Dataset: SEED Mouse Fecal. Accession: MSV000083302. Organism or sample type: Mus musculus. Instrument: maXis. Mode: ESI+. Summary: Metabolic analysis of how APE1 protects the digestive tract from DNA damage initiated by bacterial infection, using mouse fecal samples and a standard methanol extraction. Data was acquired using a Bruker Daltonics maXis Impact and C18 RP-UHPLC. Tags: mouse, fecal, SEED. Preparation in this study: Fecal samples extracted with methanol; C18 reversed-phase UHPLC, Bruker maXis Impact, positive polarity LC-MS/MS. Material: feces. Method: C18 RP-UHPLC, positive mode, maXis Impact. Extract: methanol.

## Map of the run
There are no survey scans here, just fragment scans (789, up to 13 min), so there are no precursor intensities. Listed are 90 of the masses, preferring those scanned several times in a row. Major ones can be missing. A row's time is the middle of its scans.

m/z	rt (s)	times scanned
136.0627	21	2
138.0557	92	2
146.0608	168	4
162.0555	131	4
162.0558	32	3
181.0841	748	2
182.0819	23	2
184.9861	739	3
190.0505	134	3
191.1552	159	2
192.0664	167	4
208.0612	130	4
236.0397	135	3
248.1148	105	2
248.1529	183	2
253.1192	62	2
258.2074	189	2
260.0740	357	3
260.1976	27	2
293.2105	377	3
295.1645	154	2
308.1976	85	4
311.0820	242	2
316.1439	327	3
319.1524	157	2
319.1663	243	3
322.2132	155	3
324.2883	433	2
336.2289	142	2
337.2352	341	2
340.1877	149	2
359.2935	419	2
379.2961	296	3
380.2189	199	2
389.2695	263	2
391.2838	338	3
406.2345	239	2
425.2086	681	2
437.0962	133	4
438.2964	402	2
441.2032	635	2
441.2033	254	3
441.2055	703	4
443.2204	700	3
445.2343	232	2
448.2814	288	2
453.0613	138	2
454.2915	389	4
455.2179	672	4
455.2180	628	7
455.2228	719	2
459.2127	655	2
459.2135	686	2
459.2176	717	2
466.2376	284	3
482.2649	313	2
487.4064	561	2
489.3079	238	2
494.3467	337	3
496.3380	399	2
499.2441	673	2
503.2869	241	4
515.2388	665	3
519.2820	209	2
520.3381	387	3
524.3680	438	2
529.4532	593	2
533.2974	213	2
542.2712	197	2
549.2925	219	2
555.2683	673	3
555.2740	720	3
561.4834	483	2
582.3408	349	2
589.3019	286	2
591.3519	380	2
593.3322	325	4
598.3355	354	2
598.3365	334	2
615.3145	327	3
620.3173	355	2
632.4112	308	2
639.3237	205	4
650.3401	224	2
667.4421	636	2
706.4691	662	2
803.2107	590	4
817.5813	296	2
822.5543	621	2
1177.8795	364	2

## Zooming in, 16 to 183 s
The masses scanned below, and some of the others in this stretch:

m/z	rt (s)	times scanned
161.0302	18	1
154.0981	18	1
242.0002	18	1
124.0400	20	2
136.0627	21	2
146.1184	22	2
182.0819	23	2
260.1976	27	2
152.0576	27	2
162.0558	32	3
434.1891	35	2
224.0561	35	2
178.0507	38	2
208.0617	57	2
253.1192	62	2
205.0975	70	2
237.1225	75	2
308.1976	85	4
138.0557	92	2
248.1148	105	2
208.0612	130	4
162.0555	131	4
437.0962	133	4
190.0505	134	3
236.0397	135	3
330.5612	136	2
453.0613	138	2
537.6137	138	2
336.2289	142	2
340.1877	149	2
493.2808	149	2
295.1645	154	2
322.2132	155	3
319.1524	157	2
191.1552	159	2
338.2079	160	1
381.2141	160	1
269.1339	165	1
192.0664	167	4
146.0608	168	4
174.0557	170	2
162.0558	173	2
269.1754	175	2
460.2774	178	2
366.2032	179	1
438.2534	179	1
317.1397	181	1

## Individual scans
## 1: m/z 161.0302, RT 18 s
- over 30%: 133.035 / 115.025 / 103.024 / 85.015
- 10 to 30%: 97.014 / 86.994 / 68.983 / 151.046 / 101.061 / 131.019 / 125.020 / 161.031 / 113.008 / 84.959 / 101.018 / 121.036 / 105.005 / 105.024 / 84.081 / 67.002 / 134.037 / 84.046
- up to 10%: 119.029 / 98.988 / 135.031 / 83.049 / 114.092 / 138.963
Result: Best ion formula, uncertain: C6H6N2NaO2+. This ion alone may not settle the call.

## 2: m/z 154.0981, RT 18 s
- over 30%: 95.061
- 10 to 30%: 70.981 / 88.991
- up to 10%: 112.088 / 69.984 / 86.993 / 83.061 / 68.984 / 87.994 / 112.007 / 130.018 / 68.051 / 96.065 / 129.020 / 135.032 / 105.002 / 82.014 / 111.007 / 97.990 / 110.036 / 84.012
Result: Tentatively N-Acetylhistamine, CC(=O)NCCc1c[nH]cn1 or a related isomer (C7H11N3O, [M+H]+). A better scan would help confirm this. Estimated probability 0.51.
Possible structures for C7H11N3O [M+H]+ (probability):
  0.42 N-Acetylhistamine, CC(=O)NCCc1c[nH]cn1
  0.58 something else
Peaks:
  112.088 C5H10N3+ (loss of C2H2O)
  95.061 C5H7N2+ (loss of C2H5NO)
  83.061 C4H7N2+ (loss of C3H5NO)
  68.051 C4H6N+ (loss of C3H6N2O)

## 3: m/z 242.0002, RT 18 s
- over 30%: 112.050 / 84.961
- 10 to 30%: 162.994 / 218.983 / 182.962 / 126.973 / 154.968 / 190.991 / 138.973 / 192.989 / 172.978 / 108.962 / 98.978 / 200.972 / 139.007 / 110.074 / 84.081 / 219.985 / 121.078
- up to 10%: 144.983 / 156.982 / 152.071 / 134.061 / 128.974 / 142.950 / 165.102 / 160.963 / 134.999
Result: Likely inorganic or metal-containing ion. A better scan would help confirm this. Estimated probability 0.78.

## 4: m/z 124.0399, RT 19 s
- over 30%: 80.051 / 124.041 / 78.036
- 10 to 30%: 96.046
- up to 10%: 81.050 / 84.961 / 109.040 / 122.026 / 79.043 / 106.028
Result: nicotinic acid, C6H5NO2, [M+H]+, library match (level 2). SMILES O=C(O)c1cccnc1.
Peaks:
  124.041 C6H6NO2+ (precursor)
  106.028 C6H4NO+ (loss of H2O)
  96.046 C5H6NO+ (loss of CO)
  80.051 C5H6N+ (loss of CO2)
  78.036 C5H4N+ (loss of CH2O2)

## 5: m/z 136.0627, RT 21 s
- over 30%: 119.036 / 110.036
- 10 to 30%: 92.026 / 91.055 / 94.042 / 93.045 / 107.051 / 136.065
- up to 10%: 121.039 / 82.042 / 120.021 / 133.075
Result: Composition C5H6N5+; not identified further. A better scan would help confirm this. Estimated probability 0.98.
Peaks:
  119.036 C5H3N4+ (loss of NH3)
  94.042 C4H4N3+ (loss of CH2N2)
  92.026 C4H2N3+ (loss of CH4N2)
  82.042 C3H4N3+ (loss of C2H2N2)

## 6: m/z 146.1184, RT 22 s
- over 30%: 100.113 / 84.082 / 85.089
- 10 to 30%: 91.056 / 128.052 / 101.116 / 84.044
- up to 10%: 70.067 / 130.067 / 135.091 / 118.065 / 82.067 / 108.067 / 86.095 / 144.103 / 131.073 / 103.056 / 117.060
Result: Composition C7H16NO2+; not identified further. Estimated probability 1.00.
Peaks:
  100.113 C6H14N+ (loss of CH2O2)
  84.082 C5H10N+ (loss of C2H6O2)
  84.044 C4H6NO+
  82.067 C5H8N+

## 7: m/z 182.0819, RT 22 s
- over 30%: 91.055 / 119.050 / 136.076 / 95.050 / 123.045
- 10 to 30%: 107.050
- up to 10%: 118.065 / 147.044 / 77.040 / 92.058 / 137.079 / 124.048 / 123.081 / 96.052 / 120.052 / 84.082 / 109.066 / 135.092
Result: [M+H]+ of Tyrosine (C9H11NO3); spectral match. NC(Cc1ccc(O)cc1)C(=O)O.
Peaks:
  147.044 C9H7O2+ (loss of H2O + NH3)
  136.076 C8H10NO+ tyrosine immonium
  123.045 C7H7O2+ (loss of C2H5NO)
  119.050 C8H7O+ (loss of CH5NO2)
  118.065 C8H8N+ (loss of CH2O2 + H2O)
  109.066 C7H9O+ (*Cc1ccc(O)cc1)
  107.050 C7H7O+ hydroxybenzyl
  95.050 C6H7O+ (*c1ccc(O)cc1)
  91.055 C7H7+ benzyl/tropylium
  77.040 C6H5+ phenyl

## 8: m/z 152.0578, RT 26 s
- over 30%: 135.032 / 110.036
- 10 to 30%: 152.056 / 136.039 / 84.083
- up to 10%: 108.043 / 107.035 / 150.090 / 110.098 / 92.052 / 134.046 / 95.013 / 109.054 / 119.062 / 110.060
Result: Composition C5H6N5O+; not identified further. Estimated probability 1.00.
Peaks:
  152.056 C5H6N5O+ (precursor)
  135.032 C5H3N4O+ (loss of NH3)
  134.046 C5H4N5+ (loss of H2O)
  110.036 C4H4N3O+ (loss of CH2N2)
  107.035 C4H3N4+ (loss of CH3NO)

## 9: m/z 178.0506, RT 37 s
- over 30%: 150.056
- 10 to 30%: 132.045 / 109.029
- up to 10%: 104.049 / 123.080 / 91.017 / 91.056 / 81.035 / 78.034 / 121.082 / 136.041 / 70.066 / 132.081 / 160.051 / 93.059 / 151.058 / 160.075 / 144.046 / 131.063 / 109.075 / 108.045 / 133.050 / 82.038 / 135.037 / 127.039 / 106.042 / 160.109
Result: Likely formula C9H7NO3 ([M+H]+, ion C9H8NO3+). Estimated probability 0.84.
Possible structures for C9H7NO3 [M+H]+ (probability):
  0.10 5-hydroxy-2-methyl-1,3-benzoxazole-4-carbaldehyde, Cc1nc2c(C=O)c(O)ccc2o1
  0.08 6-hydroxy-2-methyl-1,3-benzoxazole-7-carbaldehyde, Cc1nc2ccc(O)c(C=O)c2o1
  0.04 (3-hydroxy-1H-indol-6-yl) formate, O=COc1ccc2c(O)c[nH]c2c1
  0.78 something else
Peaks:
  150.056 C8H8NO2+ (loss of CO)
  136.041 C7H6NO2+ (loss of C2H2O)
  132.045 C8H6NO+ (loss of CH2O2)
  109.029 C6H5O2+ (loss of C3H3NO)
  108.045 C6H6NO+ (loss of C3H2O2)
  104.049 C7H6N+ (loss of C2H2O3)
  91.056 C7H7+ (loss of C2HNO3)
  81.035 C5H5O+ (loss of C4H3NO2)
  78.034 C5H4N+

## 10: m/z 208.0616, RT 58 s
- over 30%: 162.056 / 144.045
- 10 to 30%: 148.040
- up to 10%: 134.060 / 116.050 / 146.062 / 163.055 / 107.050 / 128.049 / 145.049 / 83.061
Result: Likely formula C10H9NO4 ([M+H]+, ion C10H10NO4+). Estimated probability 0.98. Likely class: Indoles and derivatives.
Possible structures for C10H9NO4 [M+H]+ (probability):
  0.14 2-(7-hydroxy-2-oxo-1,3-dihydroindol-3-yl)acetic acid, O=C(O)CC1C(=O)Nc2c(O)cccc21
  0.05 2-(6-hydroxy-2-oxo-1,3-dihydroindol-3-yl)acetic acid, O=C(O)CC1C(=O)Nc2cc(O)ccc21
  0.03 2-(5-hydroxy-2-oxo-1,3-dihydroindol-3-yl)acetic acid, O=C(O)CC1C(=O)Nc2ccc(O)cc21 (in silico)
  0.78 something else
Peaks:
  162.056 C9H8NO2+ (loss of CH2O2)
  148.040 C8H6NO2+ (loss of C2H4O2)
  146.062 C9H8NO+ (loss of CH2O3)
  144.045 C9H6NO+ (loss of CH2O2 + H2O)
  134.060 C8H8NO+ (loss of C2H2O3)
  128.049 C9H6N+ (loss of CH4O4)
  116.050 C8H6N+ (loss of C2H4O4)
  107.050 C7H7O+

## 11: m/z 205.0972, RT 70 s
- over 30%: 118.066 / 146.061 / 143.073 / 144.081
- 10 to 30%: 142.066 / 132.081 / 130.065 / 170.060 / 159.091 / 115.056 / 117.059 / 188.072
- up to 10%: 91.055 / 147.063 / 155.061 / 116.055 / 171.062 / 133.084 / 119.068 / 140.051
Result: Neutral formula C11H12N2O2 ([M+H]+); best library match Tryptophan, SMILES NC(Cc1c[nH]c2ccccc12)C(=O)O.
Peaks:
  188.072 C11H10NO2+ (loss of NH3)
  170.060 C11H8NO+ (loss of H2O + NH3)
  159.091 C10H11N2+ tryptophan immonium
  146.061 C9H8NO+ (loss of C2H5NO)
  144.081 C10H10N+ (loss of CH3NO2)
  142.066 C10H8N+ (loss of CH5NO2)
  132.081 C9H10N+ (*Cc1c[nH]c2ccccc12)
  130.065 C9H8N+ indolylmethyl (quinolinium)
  118.066 C8H8N+ (*c1c[nH]c2ccccc12)
  115.056 C9H7+ (loss of C2H6N2O2)
  91.055 C7H7+

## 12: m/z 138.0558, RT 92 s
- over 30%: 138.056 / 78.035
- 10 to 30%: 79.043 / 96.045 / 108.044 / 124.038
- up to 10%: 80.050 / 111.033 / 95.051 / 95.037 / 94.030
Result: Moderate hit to Methyl nicotinate, COC(=O)c1cccnc1; C7H7NO2 as [M+H]+. The formula is firmer than the structure.
Peaks:
  138.056 C7H8NO2+ (precursor)
  124.038 C6H6NO2+ (loss of CH2)
  108.044 C6H6NO+ (loss of CH2O)
  96.045 C5H6NO+ (loss of C2H2O)
  80.050 C5H6N+ (loss of C2H2O2)
  78.035 C5H4N+ (loss of C2H4O2)

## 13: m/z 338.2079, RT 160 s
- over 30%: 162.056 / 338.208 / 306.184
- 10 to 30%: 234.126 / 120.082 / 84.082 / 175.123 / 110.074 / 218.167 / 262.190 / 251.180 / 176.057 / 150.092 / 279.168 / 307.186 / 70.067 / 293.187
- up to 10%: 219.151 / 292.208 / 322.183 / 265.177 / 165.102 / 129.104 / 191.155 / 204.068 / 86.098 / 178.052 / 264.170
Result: Mass differences fit CH4O to 306.184, CH3NO to 293.187. Fragments with one fitting formula: 129.104 C6H13N2O+, 86.098 C5H12N+, 84.082 C5H10N+. Ranked ion formulas (unconfirmed): C17H28N3O4+ 0.15. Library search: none.

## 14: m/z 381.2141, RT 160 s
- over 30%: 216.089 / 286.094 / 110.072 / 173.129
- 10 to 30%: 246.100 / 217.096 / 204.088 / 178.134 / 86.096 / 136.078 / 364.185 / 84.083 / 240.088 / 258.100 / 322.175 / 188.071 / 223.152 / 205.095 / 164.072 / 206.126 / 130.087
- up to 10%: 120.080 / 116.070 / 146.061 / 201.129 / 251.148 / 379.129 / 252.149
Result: Mass differences fit C8H13NO5 to 178.134. Fragments with one fitting formula: 116.070 C5H10NO2+, 86.096 C5H12N+, 84.083 C5H10N+. Ranked ion formulas (unconfirmed): C18H29N4O5+ 0.20. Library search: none.

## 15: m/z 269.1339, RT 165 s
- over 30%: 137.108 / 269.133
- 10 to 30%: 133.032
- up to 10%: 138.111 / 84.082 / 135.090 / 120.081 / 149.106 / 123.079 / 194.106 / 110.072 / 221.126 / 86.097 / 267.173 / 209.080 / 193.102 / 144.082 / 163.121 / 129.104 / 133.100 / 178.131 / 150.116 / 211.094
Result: Fragments with one fitting formula: 137.108 C8H13N2+, 84.082 C5H10N+. No confident formula. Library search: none.

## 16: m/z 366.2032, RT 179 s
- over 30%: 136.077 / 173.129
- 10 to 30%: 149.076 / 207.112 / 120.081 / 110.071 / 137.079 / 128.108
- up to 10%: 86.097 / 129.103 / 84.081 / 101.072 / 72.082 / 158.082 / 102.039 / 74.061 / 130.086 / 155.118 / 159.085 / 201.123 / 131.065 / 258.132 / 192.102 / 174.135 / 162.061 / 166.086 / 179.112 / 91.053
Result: Likely formula C18H27N3O5 ([M+H]+, ion C18H28N3O5+). Estimated probability 0.96.
Possible structures for C18H27N3O5 [M+H]+ (probability):
  0.05 Ala-Tyr-Leu, CC(C)CC(NC(=O)C(Cc1ccc(O)cc1)NC(=O)C(C)N)C(=O)O
  0.04 Ala-Tyr-Ile, CCC(C)C(NC(=O)C(Cc1ccc(O)cc1)NC(=O)C(C)N)C(=O)O
  0.04 Tyr-Ala-Leu, CC(C)CC(NC(=O)C(C)NC(=O)C(N)Cc1ccc(O)cc1)C(=O)O
  0.87 something else
Peaks:
  258.132 C12H20NO5+
  207.112 C11H15N2O2+
  201.123 C9H17N2O3+
  192.102 C11H14NO2+
  173.129 C8H17N2O2+
  158.082 C7H12NO3+
  155.118 C8H15N2O+
  136.077 C8H10NO+
  130.086 C6H12NO2+
  129.103 C6H13N2O+
  128.108 C7H14NO+
  120.081 C8H10N+
  110.071 C5H8N3+
  101.072 C4H9N2O+
  86.097 C5H12N+
  84.081 C5H10N+
  74.061 C3H8NO+
  72.082 C4H10N+

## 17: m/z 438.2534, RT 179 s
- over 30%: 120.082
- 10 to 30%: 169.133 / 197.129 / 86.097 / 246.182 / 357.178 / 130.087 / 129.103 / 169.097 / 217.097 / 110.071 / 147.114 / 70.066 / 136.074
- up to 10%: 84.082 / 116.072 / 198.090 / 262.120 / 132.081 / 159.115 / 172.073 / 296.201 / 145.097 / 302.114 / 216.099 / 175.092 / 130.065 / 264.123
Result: Fragments with one fitting formula: 116.072 C5H10NO2+, 86.097 C5H12N+, 84.082 C5H10N+, 70.066 C4H8N+. No confident formula. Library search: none.

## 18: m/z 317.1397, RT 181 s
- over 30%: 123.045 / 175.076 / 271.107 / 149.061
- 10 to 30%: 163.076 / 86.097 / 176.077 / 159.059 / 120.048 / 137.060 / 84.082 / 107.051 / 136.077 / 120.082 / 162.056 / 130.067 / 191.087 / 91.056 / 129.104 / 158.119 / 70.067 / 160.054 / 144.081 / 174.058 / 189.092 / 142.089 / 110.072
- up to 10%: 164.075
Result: Fragments with one fitting formula: 86.097 C5H12N+, 84.082 C5H10N+, 70.067 C4H8N+. No confident formula. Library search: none.

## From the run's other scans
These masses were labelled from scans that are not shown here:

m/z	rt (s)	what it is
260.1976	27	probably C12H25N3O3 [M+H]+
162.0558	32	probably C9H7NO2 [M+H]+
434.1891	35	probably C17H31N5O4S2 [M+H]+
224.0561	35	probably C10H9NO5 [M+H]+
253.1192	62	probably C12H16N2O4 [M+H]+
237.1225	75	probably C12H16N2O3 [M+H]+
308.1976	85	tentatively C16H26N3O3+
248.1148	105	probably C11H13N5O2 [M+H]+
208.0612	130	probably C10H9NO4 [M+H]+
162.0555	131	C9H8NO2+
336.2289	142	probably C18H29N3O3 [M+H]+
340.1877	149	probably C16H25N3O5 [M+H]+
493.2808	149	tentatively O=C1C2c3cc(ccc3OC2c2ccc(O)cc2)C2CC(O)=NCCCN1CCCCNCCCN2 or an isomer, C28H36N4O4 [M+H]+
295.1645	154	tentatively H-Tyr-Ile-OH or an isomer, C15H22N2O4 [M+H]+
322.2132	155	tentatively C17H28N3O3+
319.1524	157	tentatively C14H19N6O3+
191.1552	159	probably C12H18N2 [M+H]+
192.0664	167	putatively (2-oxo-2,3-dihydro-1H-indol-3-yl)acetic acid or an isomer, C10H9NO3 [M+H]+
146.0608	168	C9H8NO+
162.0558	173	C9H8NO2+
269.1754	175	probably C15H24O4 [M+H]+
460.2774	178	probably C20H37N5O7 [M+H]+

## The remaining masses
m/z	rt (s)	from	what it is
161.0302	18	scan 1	tentatively C6H6N2NaO2+
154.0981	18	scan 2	tentatively N-Acetylhistamine or an isomer, C7H11N3O [M+H]+
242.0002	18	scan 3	probably an inorganic or metal-containing ion
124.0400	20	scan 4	putatively nicotinic acid, C6H5NO2 [M+H]+
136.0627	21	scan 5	probably C5H6N5+
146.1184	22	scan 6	C7H16NO2+
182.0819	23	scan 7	putatively Tyrosine, C9H11NO3 [M+H]+
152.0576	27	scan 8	C5H6N5O+
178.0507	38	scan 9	probably C9H7NO3 [M+H]+
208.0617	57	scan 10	probably C10H9NO4 [M+H]+
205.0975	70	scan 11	putatively Tryptophan, C11H12N2O2 [M+H]+
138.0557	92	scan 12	tentatively Methyl nicotinate or an isomer, C7H7NO2 [M+H]+
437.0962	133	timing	probably [2M+Na]+ of the molecule that gives 208.0612 (C10H9NO4)
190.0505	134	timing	probably [M+H-H2O]+ of the molecule that gives 208.0612 (C10H9NO4)
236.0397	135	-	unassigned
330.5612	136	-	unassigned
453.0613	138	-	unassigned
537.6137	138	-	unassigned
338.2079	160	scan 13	unassigned
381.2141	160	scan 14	unassigned
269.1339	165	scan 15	unassigned
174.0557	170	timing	probably [M+H-H2O]+ of the molecule that gives 192.0664 (putatively (2-oxo-2,3-dihydro-1H-indol-3-yl)acetic acid or an isomer)
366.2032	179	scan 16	probably C18H27N3O5 [M+H]+
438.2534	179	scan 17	unassigned
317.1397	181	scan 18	unassigned

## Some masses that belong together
- At 130 s, 3 masses probably come from one molecule, C10H9NO4: 208.0612 [M+H]+, 190.0505 [M+H-H2O]+ and 437.0962 [2M+Na]+.
- At 167 s, 2 masses probably come from one molecule, putatively (2-oxo-2,3-dihydro-1H-indol-3-yl)acetic acid or an isomer (C10H9NO3): 192.0664 [M+H]+ and 174.0557 [M+H-H2O]+.